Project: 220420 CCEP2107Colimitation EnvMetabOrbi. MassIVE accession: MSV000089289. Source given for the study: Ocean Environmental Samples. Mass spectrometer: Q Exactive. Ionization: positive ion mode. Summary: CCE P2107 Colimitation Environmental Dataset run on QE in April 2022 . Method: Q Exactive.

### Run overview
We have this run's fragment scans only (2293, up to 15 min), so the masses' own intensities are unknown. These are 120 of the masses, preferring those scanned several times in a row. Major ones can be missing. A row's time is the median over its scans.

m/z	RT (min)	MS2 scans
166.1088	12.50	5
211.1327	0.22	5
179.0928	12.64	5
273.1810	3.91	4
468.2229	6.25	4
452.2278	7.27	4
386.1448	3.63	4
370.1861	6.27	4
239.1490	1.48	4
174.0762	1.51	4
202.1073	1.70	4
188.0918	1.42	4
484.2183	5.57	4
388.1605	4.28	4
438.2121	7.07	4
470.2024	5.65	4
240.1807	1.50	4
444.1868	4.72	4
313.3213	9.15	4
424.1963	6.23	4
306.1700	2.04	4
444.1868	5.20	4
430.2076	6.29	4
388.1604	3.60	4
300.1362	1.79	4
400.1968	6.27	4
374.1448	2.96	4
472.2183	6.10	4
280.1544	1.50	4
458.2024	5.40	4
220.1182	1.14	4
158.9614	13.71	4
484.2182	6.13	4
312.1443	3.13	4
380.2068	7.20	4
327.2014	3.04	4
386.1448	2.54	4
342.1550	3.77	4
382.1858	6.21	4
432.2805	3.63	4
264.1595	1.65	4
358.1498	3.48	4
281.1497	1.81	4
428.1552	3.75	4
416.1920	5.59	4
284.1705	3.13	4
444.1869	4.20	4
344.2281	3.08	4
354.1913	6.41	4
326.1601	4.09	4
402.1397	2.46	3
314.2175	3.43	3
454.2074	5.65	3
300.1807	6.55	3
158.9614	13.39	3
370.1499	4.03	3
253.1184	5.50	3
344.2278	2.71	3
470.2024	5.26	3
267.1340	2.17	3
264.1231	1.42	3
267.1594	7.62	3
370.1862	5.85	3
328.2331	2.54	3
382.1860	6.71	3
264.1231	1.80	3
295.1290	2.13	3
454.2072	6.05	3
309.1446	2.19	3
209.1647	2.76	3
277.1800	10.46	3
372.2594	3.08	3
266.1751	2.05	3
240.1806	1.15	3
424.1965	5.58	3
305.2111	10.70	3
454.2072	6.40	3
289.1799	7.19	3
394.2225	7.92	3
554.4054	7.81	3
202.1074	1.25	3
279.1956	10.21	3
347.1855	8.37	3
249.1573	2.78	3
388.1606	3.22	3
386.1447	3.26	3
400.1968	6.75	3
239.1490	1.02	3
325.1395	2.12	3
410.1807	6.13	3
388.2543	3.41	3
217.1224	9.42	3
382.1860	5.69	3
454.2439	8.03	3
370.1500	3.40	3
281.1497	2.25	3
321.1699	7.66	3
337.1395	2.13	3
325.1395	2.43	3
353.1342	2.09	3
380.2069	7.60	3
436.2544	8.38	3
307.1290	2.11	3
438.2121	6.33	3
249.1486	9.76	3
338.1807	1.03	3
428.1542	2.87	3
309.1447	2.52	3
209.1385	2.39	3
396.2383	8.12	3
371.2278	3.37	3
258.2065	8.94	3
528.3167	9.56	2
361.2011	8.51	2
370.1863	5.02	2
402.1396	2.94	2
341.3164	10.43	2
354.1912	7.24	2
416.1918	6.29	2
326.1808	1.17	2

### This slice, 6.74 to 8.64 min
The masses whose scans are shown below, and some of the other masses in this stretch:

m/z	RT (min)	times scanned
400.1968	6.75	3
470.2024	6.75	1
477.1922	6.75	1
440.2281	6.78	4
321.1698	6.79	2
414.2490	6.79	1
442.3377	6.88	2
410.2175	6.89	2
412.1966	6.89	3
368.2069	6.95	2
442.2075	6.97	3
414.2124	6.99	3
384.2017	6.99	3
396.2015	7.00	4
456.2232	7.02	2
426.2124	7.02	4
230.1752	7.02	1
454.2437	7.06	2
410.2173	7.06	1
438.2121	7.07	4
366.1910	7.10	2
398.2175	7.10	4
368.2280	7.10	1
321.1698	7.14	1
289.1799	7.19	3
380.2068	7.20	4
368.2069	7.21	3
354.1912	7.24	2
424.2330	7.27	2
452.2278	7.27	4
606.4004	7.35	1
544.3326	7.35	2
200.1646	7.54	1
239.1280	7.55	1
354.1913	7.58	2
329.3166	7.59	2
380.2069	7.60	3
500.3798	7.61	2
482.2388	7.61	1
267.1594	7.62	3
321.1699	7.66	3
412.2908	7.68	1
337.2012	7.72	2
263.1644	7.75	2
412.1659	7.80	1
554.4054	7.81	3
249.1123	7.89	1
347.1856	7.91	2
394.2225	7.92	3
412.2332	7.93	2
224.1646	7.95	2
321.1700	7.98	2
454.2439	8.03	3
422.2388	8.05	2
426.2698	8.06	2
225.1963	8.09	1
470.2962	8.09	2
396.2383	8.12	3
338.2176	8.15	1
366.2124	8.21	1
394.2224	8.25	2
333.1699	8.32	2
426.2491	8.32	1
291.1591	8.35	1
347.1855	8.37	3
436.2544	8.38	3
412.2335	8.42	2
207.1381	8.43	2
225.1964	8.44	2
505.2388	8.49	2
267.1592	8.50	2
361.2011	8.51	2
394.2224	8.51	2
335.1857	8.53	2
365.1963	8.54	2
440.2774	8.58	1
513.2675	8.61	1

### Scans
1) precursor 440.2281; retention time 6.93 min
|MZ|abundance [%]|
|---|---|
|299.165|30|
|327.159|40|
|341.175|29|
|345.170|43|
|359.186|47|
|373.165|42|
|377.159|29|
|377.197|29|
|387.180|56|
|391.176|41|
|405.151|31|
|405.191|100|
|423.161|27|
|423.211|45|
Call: C22H34NO8+; most likely C22H30O8 as [M+NH4]+. No structure assigned. (p = 0.96).
Fragment ions:
- 299.165 C19H23O3+
- 327.159 C20H23O4+
- 341.175 C21H25O4+
- 345.170 C20H25O5+
- 359.186 C21H27O5+
- 373.165 C21H25O6+
- 387.180 C22H27O6+ loss of 2 H2O + NH3
- 391.176 C21H27O7+
- 405.191 C22H29O7+ loss of H2O + NH3

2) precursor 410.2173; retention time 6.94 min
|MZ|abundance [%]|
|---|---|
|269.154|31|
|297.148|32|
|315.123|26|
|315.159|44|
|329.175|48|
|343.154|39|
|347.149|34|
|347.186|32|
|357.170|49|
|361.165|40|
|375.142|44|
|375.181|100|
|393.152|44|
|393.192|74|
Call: C21H32NO7+; most likely C21H28O7 as [M+NH4]+. No structure assigned. (p = 0.96).
Fragment ions:
- 269.154 C18H21O2+
- 297.148 C19H21O3+
- 315.123 C18H19O5+
- 315.159 C19H23O4+
- 329.175 C20H25O4+
- 343.154 C20H23O5+
- 347.149 C19H23O6+
- 347.186 C20H27O5+ loss of CH5NO2
- 357.170 C21H25O5+ loss of 2 H2O + NH3
- 361.165 C20H25O6+
- 375.181 C21H27O6+ loss of H2O + NH3
- 393.192 C21H29O7+ loss of NH3

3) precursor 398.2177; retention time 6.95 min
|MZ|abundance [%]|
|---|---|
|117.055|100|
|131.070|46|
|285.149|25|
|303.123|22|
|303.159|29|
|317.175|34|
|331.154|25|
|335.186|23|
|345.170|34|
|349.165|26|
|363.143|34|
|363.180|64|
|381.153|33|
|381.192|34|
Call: C20H32NO7+; most likely C20H28O7 as [M+NH4]+. No structure assigned. (p = 0.99).
Fragment ions:
- 117.055 C5H9O3+
- 131.070 C6H11O3+
- 285.149 C18H21O3+
- 303.123 C17H19O5+
- 303.159 C18H23O4+
- 317.175 C19H25O4+
- 331.154 C19H23O5+
- 335.186 C19H27O5+ loss of CH5NO2
- 345.170 C20H25O5+ loss of 2 H2O + NH3
- 349.165 C19H25O6+
- 363.180 C20H27O6+ loss of H2O + NH3
- 381.192 C20H29O7+ loss of NH3

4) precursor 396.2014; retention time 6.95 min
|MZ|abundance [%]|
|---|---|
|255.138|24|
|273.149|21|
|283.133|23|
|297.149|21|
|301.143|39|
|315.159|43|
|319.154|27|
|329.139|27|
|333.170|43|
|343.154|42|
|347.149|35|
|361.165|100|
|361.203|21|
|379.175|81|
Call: C20H30NO7+; most likely C20H26O7 as [M+NH4]+. No structure assigned. (p = 0.98).
Fragment ions:
- 255.138 C17H19O2+
- 273.149 C17H21O3+ loss of C3H9NO4
- 283.133 C18H19O3+
- 297.149 C19H21O3+
- 301.143 C18H21O4+
- 315.159 C19H23O4+
- 319.154 C18H23O5+ loss of C2H7NO2
- 329.139 C19H21O5+
- 333.170 C19H25O5+ loss of CH5NO2
- 343.154 C20H23O5+ loss of 2 H2O + NH3
- 347.149 C19H23O6+
- 361.165 C20H25O6+ loss of H2O + NH3
- 379.175 C20H27O7+ loss of NH3

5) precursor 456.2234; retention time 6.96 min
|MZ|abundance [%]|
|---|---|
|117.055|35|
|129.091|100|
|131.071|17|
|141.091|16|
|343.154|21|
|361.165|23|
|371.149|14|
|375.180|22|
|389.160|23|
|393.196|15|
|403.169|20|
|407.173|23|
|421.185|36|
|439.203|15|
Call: C22H34NO9+; most likely C22H30O9 as [M+NH4]+. No structure assigned. (p = 0.95).
Fragment ions:
- 117.055 C5H9O3+
- 129.091 C7H13O2+
- 131.071 C6H11O3+
- 141.091 C8H13O2+
- 343.154 C20H23O5+
- 361.165 C20H25O6+
- 371.149 C21H23O6+
- 375.180 C21H27O6+
- 389.160 C21H25O7+
- 421.185 C22H29O8+ loss of H2O + NH3

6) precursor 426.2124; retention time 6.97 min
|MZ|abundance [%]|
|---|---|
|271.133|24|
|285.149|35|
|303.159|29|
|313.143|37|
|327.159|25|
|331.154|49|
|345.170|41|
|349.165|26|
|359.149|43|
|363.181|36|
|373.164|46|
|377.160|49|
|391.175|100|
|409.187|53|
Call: C21H32NO8+; most likely C21H28O8 as [M+NH4]+. No structure assigned. (p = 0.98).
Fragment ions:
- 285.149 C18H21O3+
- 303.159 C18H23O4+ loss of C3H9NO4
- 313.143 C19H21O4+
- 327.159 C20H23O4+
- 331.154 C19H23O5+
- 345.170 C20H25O5+
- 349.165 C19H25O6+ loss of C2H7NO2
- 359.149 C20H23O6+
- 363.181 C20H27O6+ loss of CH5NO2
- 373.164 C21H25O6+ loss of 2 H2O + NH3
- 377.160 C20H25O7+
- 391.175 C21H27O7+ loss of H2O + NH3
- 409.187 C21H29O8+ loss of NH3

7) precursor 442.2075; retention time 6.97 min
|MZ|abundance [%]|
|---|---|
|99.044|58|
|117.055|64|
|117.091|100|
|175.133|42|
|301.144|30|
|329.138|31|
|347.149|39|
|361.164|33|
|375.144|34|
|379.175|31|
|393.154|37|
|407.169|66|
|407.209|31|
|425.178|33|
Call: C21H32NO9+; most likely C21H28O9 as [M+NH4]+. No structure assigned. (p = 0.95).
Fragment ions:
- 99.044 C5H7O2+
- 117.055 C5H9O3+
- 117.091 C6H13O2+
- 175.133 C9H19O3+
- 301.144 C18H21O4+
- 329.138 C19H21O5+
- 347.149 C19H23O6+
- 361.164 C20H25O6+
- 375.144 C20H23O7+
- 379.175 C20H27O7+ loss of CH5NO2
- 393.154 C20H25O8+
- 407.169 C21H27O8+ loss of H2O + NH3

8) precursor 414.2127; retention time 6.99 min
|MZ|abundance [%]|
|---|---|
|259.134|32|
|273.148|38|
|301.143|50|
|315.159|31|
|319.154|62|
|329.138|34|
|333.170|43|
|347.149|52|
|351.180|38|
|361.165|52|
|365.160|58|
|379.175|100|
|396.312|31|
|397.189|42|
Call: C20H32NO8+; most likely C20H28O8 as [M+NH4]+. No structure assigned. (p = 0.97).
Fragment ions:
- 273.148 C17H21O3+
- 301.143 C18H21O4+
- 315.159 C19H23O4+
- 319.154 C18H23O5+
- 329.138 C19H21O5+
- 333.170 C19H25O5+
- 347.149 C19H23O6+
- 351.180 C19H27O6+ loss of CH5NO2
- 361.165 C20H25O6+ loss of 2 H2O + NH3
- 365.160 C19H25O7+
- 379.175 C20H27O7+ loss of H2O + NH3

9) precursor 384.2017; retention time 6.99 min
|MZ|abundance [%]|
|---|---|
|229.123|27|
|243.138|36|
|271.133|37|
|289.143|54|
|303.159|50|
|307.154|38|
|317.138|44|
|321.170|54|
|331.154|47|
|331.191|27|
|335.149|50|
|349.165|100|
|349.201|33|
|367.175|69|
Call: C19H30NO7+; most likely C19H26O7 as [M+NH4]+. No structure assigned. (p = 0.97).
Fragment ions:
- 243.138 C16H19O2+
- 271.133 C17H19O3+
- 289.143 C17H21O4+
- 303.159 C18H23O4+
- 307.154 C17H23O5+ loss of C2H7NO2
- 317.138 C18H21O5+
- 321.170 C18H25O5+ loss of CH5NO2
- 331.154 C19H23O5+ loss of 2 H2O + NH3
- 335.149 C18H23O6+
- 349.165 C19H25O6+ loss of H2O + NH3
- 367.175 C19H27O7+ loss of NH3

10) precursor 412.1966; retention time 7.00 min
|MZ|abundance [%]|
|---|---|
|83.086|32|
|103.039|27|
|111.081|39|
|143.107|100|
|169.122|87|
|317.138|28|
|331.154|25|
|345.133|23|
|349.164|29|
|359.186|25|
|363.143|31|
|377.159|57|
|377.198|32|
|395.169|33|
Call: C20H30NO8+; most likely C20H26O8 as [M+NH4]+. No structure assigned. (p = 1.00).
Fragment ions:
- 83.086 C6H11+
- 103.039 C4H7O3+
- 111.081 C7H11O+
- 143.107 C8H15O2+
- 169.122 C10H17O2+
- 317.138 C18H21O5+
- 331.154 C19H23O5+
- 345.133 C19H21O6+
- 349.164 C19H25O6+ loss of CH5NO2
- 363.143 C19H23O7+
- 377.159 C20H25O7+ loss of H2O + NH3
- 395.169 C20H27O8+ loss of NH3

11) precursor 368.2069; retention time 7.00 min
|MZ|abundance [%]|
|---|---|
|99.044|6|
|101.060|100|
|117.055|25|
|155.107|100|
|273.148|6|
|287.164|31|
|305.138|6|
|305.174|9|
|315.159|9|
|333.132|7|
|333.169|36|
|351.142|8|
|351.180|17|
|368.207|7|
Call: C19H30NO6+; most likely C19H26O6 as [M+NH4]+. No structure assigned. (p = 0.91).
Fragment ions:
- 99.044 C5H7O2+
- 101.060 C5H9O2+
- 117.055 C5H9O3+
- 155.107 C9H15O2+
- 273.148 C17H21O3+
- 287.164 C18H23O3+
- 305.138 C17H21O5+
- 305.174 C18H25O4+ loss of CH5NO2
- 315.159 C19H23O4+ loss of 2 H2O + NH3
- 333.169 C19H25O5+ loss of H2O + NH3
- 351.180 C19H27O6+ loss of NH3
- 368.207 C19H30NO6+ (precursor)

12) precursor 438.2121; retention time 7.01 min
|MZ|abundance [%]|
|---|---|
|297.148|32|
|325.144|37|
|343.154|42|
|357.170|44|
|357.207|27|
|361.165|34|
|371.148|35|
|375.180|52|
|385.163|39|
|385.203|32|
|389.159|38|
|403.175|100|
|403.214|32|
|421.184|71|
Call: C22H32NO8+; most likely C22H28O8 as [M+NH4]+. No structure assigned. (p = 0.97).
Fragment ions:
- 297.148 C19H21O3+
- 325.144 C20H21O4+
- 343.154 C20H23O5+
- 357.170 C21H25O5+
- 361.165 C20H25O6+ loss of C2H7NO2
- 371.148 C21H23O6+
- 375.180 C21H27O6+ loss of CH5NO2
- 389.159 C21H25O7+
- 403.175 C22H27O7+ loss of H2O + NH3

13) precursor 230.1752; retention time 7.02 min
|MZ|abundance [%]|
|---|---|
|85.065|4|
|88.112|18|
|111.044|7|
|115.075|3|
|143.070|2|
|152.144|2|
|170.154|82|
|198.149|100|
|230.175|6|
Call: C12H24NO3+; most likely C12H23NO3 as [M+H]+. No structure assigned. (p = 1.00). Class: Fatty Acyls.
Fragment ions:
- 85.065 C5H9O+ loss of C7H15NO2
- 88.112 C5H14N+ loss of C7H10O3
- 111.044 C6H7O2+
- 170.154 C10H20NO+ loss of C2H4O2
- 198.149 C11H20NO2+ loss of CH4O
- 230.175 C12H24NO3+ (precursor)

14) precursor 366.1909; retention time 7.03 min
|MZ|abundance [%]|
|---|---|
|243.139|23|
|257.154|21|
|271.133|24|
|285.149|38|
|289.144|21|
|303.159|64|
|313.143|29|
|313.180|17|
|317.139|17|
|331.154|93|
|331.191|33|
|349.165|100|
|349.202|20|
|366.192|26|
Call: C19H28NO6+; most likely C19H24O6 as [M+NH4]+. No structure assigned. (p = 0.98).
Fragment ions:
- 243.139 C16H19O2+ loss of C3H9NO4
- 257.154 C17H21O2+ loss of C2H7NO4
- 271.133 C17H19O3+
- 285.149 C18H21O3+
- 289.144 C17H21O4+ loss of C2H7NO2
- 303.159 C18H23O4+ loss of CH5NO2
- 313.143 C19H21O4+ loss of 2 H2O + NH3
- 317.139 C18H21O5+
- 331.154 C19H23O5+ loss of H2O + NH3
- 349.165 C19H25O6+ loss of NH3
- 366.192 C19H28NO6+ (precursor)

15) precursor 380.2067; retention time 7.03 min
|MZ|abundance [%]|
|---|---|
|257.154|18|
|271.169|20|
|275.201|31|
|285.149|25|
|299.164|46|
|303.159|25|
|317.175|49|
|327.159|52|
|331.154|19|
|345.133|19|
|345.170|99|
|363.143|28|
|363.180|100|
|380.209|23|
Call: C20H30NO6+; most likely C20H26O6 as [M+NH4]+. No structure assigned. (p = 0.96).
Fragment ions:
- 257.154 C17H21O2+ loss of C3H9NO4
- 271.169 C18H23O2+ loss of C2H7NO4
- 275.201 C18H27O2+ loss of C2H3NO4
- 285.149 C18H21O3+
- 299.164 C19H23O3+
- 303.159 C18H23O4+ loss of C2H7NO2
- 317.175 C19H25O4+ loss of CH5NO2
- 327.159 C20H23O4+ loss of 2 H2O + NH3
- 331.154 C19H23O5+
- 345.170 C20H25O5+ loss of H2O + NH3
- 363.180 C20H27O6+ loss of NH3
- 380.209 C20H30NO6+ (precursor)

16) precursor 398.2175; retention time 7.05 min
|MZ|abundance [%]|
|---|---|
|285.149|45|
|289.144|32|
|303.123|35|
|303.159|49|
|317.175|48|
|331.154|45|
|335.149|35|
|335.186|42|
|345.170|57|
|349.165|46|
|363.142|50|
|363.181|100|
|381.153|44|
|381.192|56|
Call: C20H32NO7+; most likely C20H28O7 as [M+NH4]+. No structure assigned. (p = 0.98).
Fragment ions:
- 285.149 C18H21O3+
- 289.144 C17H21O4+
- 303.123 C17H19O5+
- 303.159 C18H23O4+
- 317.175 C19H25O4+
- 331.154 C19H23O5+
- 335.149 C18H23O6+
- 335.186 C19H27O5+ loss of CH5NO2
- 345.170 C20H25O5+ loss of 2 H2O + NH3
- 349.165 C19H25O6+
- 363.181 C20H27O6+ loss of H2O + NH3
- 381.192 C20H29O7+ loss of NH3

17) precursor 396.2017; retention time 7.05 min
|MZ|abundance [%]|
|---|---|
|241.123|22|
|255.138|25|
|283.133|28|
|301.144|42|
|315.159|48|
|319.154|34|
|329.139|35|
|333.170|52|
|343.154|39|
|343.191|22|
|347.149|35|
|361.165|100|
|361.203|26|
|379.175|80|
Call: C20H30NO7+; most likely C20H26O7 as [M+NH4]+. No structure assigned. (p = 0.96).
Fragment ions:
- 255.138 C17H19O2+
- 283.133 C18H19O3+
- 301.144 C18H21O4+
- 315.159 C19H23O4+
- 319.154 C18H23O5+ loss of C2H7NO2
- 329.139 C19H21O5+
- 333.170 C19H25O5+ loss of CH5NO2
- 343.154 C20H23O5+ loss of 2 H2O + NH3
- 347.149 C19H23O6+
- 361.165 C20H25O6+ loss of H2O + NH3
- 379.175 C20H27O7+ loss of NH3

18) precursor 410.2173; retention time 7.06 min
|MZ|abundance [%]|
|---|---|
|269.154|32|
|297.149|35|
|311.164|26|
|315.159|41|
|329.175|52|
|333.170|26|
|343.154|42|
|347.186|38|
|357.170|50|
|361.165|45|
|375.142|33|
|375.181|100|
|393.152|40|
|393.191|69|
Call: C21H32NO7+; most likely C21H28O7 as [M+NH4]+. No structure assigned. (p = 0.98).
Fragment ions:
- 269.154 C18H21O2+
- 297.149 C19H21O3+
- 311.164 C20H23O3+
- 315.159 C19H23O4+
- 329.175 C20H25O4+
- 333.170 C19H25O5+ loss of C2H7NO2
- 343.154 C20H23O5+
- 347.186 C20H27O5+ loss of CH5NO2
- 357.170 C21H25O5+ loss of 2 H2O + NH3
- 361.165 C20H25O6+
- 375.181 C21H27O6+ loss of H2O + NH3
- 393.191 C21H29O7+ loss of NH3

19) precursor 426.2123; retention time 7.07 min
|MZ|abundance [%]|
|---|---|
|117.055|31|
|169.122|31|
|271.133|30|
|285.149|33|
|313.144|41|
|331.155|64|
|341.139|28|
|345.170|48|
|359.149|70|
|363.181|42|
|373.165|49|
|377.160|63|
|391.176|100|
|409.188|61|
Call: C21H32NO8+; most likely C21H28O8 as [M+NH4]+. No structure assigned. (p = 0.98).
Fragment ions:
- 117.055 C5H9O3+
- 169.122 C10H17O2+
- 285.149 C18H21O3+
- 313.144 C19H21O4+
- 331.155 C19H23O5+
- 341.139 C20H21O5+
- 345.170 C20H25O5+
- 359.149 C20H23O6+
- 363.181 C20H27O6+ loss of CH5NO2
- 373.165 C21H25O6+ loss of 2 H2O + NH3
- 377.160 C20H25O7+
- 391.176 C21H27O7+ loss of H2O + NH3

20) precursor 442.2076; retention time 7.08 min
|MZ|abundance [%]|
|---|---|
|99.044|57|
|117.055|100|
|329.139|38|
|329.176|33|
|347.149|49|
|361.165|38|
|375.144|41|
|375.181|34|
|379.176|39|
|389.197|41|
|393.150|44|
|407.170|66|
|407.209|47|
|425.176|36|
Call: C21H32NO9+; most likely C21H28O9 as [M+NH4]+. No structure assigned. (p = 0.97).
Fragment ions:
- 99.044 C5H7O2+
- 117.055 C5H9O3+
- 329.139 C19H21O5+
- 329.176 C20H25O4+
- 347.149 C19H23O6+
- 361.165 C20H25O6+
- 375.144 C20H23O7+
- 379.176 C20H27O7+ loss of CH5NO2
- 407.170 C21H27O8+ loss of H2O + NH3

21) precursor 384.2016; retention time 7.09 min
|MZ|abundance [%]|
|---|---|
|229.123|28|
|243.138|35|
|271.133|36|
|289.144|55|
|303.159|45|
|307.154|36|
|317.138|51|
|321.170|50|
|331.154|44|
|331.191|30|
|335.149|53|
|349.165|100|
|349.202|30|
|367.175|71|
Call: C19H30NO7+; most likely C19H26O7 as [M+NH4]+. No structure assigned. (p = 0.97).
Fragment ions:
- 243.138 C16H19O2+
- 271.133 C17H19O3+
- 289.144 C17H21O4+
- 303.159 C18H23O4+
- 307.154 C17H23O5+ loss of C2H7NO2
- 317.138 C18H21O5+
- 321.170 C18H25O5+ loss of CH5NO2
- 331.154 C19H23O5+ loss of 2 H2O + NH3
- 335.149 C18H23O6+
- 349.165 C19H25O6+ loss of H2O + NH3
- 367.175 C19H27O7+ loss of NH3

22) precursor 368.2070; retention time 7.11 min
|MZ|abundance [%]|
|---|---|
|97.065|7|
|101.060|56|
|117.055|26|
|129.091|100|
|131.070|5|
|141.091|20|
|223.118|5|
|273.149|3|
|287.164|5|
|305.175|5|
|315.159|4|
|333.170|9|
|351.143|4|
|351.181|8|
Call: C19H30NO6+; most likely C19H26O6 as [M+NH4]+. No structure assigned. (p = 0.94).
Fragment ions:
- 97.065 C6H9O+
- 101.060 C5H9O2+
- 117.055 C5H9O3+
- 129.091 C7H13O2+
- 131.070 C6H11O3+
- 141.091 C8H13O2+
- 223.118 C9H19O6+ loss of C10H11N
- 287.164 C18H23O3+
- 305.175 C18H25O4+ loss of CH5NO2
- 315.159 C19H23O4+ loss of 2 H2O + NH3
- 333.170 C19H25O5+ loss of H2O + NH3
- 351.181 C19H27O6+ loss of NH3

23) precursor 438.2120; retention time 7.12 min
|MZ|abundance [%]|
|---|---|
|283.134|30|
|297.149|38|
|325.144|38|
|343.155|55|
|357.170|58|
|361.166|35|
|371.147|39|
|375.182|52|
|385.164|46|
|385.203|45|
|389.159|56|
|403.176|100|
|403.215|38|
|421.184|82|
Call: C22H32NO8+; most likely C22H28O8 as [M+NH4]+. No structure assigned. (p = 0.97).
Fragment ions:
- 297.149 C19H21O3+
- 325.144 C20H21O4+
- 343.155 C20H23O5+
- 357.170 C21H25O5+
- 361.166 C20H25O6+ loss of C2H7NO2
- 375.182 C21H27O6+ loss of CH5NO2
- 385.164 C22H25O6+ loss of 2 H2O + NH3
- 389.159 C21H25O7+
- 403.176 C22H27O7+ loss of H2O + NH3

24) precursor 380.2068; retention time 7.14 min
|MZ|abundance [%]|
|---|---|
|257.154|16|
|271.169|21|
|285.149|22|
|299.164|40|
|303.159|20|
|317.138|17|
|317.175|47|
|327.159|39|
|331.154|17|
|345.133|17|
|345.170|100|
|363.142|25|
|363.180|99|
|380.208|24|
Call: C20H30NO6+; most likely C20H26O6 as [M+NH4]+. No structure assigned. (p = 0.97).
Fragment ions:
- 257.154 C17H21O2+ loss of C3H9NO4
- 271.169 C18H23O2+ loss of C2H7NO4
- 285.149 C18H21O3+
- 299.164 C19H23O3+
- 303.159 C18H23O4+ loss of C2H7NO2
- 317.138 C18H21O5+
- 317.175 C19H25O4+ loss of CH5NO2
- 327.159 C20H23O4+ loss of 2 H2O + NH3
- 331.154 C19H23O5+
- 345.170 C20H25O5+ loss of H2O + NH3
- 363.180 C20H27O6+ loss of NH3
- 380.208 C20H30NO6+ (precursor)

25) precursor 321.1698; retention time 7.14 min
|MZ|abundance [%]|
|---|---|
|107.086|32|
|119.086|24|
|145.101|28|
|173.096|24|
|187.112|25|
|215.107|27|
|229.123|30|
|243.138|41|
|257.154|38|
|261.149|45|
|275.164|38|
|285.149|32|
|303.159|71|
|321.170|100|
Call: Composition C18H25O5+; not identified further. (p = 1.00).
Fragment ions:
- 107.086 C8H11+
- 119.086 C9H11+
- 145.101 C11H13+ loss of C7H12O5
- 173.096 C12H13O+ loss of C6H12O4
- 187.112 C13H15O+ loss of C5H10O4
- 215.107 C14H15O2+ loss of C4H10O3
- 229.123 C15H17O2+ loss of C3H8O3
- 243.138 C16H19O2+ loss of C2H6O3
- 257.154 C17H21O2+ loss of CH2O2 + H2O
- 261.149 C16H21O3+ loss of C2H4O2
- 275.164 C17H23O3+ loss of CH2O2
- 285.149 C18H21O3+ loss of 2 H2O
- 303.159 C18H23O4+ loss of H2O
- 321.170 C18H25O5+ (precursor)

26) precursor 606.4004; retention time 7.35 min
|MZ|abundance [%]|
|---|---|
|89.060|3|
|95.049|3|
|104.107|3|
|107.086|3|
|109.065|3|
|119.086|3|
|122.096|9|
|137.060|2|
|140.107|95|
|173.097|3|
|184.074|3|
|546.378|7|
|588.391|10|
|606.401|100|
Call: Composition C34H56NO8+; not identified further. (p = 0.96).
Fragment ions:
- 122.096 C8H12N+
- 140.107 C8H14NO+
- 546.378 C32H52NO6+ loss of C2H4O2
- 588.391 C34H54NO7+ loss of H2O
- 606.401 C34H56NO8+ (precursor)

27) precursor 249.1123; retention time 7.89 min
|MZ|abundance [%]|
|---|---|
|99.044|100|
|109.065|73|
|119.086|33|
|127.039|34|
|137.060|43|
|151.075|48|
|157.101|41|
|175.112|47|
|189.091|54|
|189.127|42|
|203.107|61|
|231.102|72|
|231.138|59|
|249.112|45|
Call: Composition C14H17O4+; not identified further. (p = 1.00).
Fragment ions:
- 99.044 C5H7O2+ loss of C9H10O2
- 109.065 C7H9O+ loss of C7H8O3
- 119.086 C9H11+ loss of C5H6O4
- 127.039 C6H7O3+ loss of C8H10O
- 137.060 C8H9O2+ loss of C6H8O2
- 151.075 C9H11O2+ loss of C5H6O2
- 157.101 C12H13+ loss of C2H4O4
- 175.112 C12H15O+ loss of C2H2O3
- 189.091 C12H13O2+ loss of C2H4O2
- 203.107 C13H15O2+ loss of CH2O2
- 231.102 C14H15O3+ loss of H2O
- 249.112 C14H17O4+ (precursor)

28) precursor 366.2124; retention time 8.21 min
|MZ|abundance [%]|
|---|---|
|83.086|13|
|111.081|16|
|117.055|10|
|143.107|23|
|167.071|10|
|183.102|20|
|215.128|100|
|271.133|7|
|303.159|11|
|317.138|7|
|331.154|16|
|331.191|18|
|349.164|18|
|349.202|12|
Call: C16H32NO8+; most likely C16H28O8 as [M+NH4]+. No structure assigned. (p = 0.91).
Fragment ions:
- 83.086 C6H11+
- 111.081 C7H11O+
- 117.055 C5H9O3+
- 143.107 C8H15O2+
- 167.071 C9H11O3+
- 183.102 C10H15O3+
- 215.128 C11H19O4+ loss of C5H13NO4

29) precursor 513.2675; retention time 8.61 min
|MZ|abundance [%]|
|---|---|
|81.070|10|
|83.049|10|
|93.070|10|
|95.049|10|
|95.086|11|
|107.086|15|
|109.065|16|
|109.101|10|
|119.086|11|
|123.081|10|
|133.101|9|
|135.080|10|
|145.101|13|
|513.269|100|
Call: C24H42NaO10+; most likely C24H42O10 as [M+Na]+. No structure assigned. Another ion of the same compound would help confirm this. (p = 0.92).
Fragment ions:
- 81.070 C6H9+
- 83.049 C5H7O+
- 93.070 C7H9+
- 95.049 C6H7O+
- 95.086 C7H11+
- 107.086 C8H11+
- 109.065 C7H9O+
- 109.101 C8H13+
- 119.086 C9H11+
- 123.081 C8H11O+
- 133.101 C10H13+
- 135.080 C9H11O+
- 145.101 C11H13+
- 513.269 C24H42NaO10+ (precursor)

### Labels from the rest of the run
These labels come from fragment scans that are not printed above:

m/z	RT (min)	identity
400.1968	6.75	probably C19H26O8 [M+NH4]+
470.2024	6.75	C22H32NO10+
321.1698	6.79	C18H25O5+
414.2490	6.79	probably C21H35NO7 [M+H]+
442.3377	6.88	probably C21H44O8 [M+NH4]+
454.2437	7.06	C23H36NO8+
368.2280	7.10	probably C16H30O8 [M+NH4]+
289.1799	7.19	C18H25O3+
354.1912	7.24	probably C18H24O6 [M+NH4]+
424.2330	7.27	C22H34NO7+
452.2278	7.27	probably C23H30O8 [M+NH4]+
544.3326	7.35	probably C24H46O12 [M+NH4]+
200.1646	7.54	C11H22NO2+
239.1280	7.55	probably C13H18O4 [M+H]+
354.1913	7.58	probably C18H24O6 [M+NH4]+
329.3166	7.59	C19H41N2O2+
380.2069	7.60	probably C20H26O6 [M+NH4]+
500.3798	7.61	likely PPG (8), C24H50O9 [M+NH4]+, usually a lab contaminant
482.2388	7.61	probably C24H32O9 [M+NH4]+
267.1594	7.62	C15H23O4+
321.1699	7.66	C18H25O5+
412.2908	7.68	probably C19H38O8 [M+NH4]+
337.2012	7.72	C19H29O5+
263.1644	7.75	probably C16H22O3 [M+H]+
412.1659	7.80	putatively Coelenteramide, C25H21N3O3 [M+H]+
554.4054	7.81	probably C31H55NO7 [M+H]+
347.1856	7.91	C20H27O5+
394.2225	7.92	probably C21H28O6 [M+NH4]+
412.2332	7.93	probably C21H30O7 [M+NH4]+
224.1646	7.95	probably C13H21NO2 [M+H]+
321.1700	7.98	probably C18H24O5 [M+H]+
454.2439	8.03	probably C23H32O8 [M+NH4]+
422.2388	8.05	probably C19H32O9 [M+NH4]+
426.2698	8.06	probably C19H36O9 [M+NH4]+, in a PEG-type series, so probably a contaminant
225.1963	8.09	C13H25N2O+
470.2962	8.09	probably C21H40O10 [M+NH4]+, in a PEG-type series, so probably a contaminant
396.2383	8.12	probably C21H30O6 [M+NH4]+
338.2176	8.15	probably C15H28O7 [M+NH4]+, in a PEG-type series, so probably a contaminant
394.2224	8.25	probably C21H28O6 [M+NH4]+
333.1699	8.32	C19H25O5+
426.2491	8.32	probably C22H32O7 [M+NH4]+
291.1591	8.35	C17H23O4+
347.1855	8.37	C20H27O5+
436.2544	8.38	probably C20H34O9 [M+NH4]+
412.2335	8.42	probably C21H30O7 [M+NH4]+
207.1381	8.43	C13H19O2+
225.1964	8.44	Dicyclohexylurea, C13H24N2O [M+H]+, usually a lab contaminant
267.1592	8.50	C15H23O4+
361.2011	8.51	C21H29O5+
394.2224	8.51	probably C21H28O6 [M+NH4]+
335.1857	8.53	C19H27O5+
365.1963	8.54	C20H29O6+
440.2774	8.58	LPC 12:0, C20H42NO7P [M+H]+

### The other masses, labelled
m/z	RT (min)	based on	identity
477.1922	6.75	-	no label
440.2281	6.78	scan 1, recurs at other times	probably C22H30O8 [M+NH4]+ (perhaps background, or a peak's tail)
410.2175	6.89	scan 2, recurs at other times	probably C21H28O7 [M+NH4]+ (perhaps background, or a peak's tail)
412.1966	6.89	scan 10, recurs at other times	probably C20H26O8 [M+NH4]+ (perhaps background, or a peak's tail)
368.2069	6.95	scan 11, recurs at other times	probably C19H26O6 [M+NH4]+ (perhaps background, or a peak's tail)
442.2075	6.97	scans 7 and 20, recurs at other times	probably C21H28O9 [M+NH4]+ (perhaps background, or a peak's tail)
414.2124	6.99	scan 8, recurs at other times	probably C20H28O8 [M+NH4]+ (perhaps background, or a peak's tail)
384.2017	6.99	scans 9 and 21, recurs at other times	probably C19H26O7 [M+NH4]+ (perhaps background, or a peak's tail)
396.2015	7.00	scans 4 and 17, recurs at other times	probably C20H26O7 [M+NH4]+ (perhaps background, or a peak's tail)
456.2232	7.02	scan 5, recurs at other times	probably C22H30O9 [M+NH4]+ (perhaps background, or a peak's tail)
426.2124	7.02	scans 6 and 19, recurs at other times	probably C21H28O8 [M+NH4]+ (perhaps background, or a peak's tail)
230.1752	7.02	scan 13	probably C12H23NO3 [M+H]+
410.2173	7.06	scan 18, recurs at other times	probably C21H28O7 [M+NH4]+ (perhaps background, or a peak's tail)
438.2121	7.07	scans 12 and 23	probably C22H28O8 [M+NH4]+
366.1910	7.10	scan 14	probably C19H24O6 [M+NH4]+
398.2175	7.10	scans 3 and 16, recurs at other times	probably C20H28O7 [M+NH4]+ (perhaps background, or a peak's tail)
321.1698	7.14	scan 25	C18H25O5+
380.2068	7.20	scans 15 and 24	probably C20H26O6 [M+NH4]+
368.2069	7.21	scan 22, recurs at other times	probably C19H26O6 [M+NH4]+ (perhaps background, or a peak's tail)
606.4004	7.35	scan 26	C34H56NO8+
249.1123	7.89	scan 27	C14H17O4+
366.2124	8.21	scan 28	probably C16H28O8 [M+NH4]+
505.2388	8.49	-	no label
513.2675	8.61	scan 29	probably C24H42O10 [M+Na]+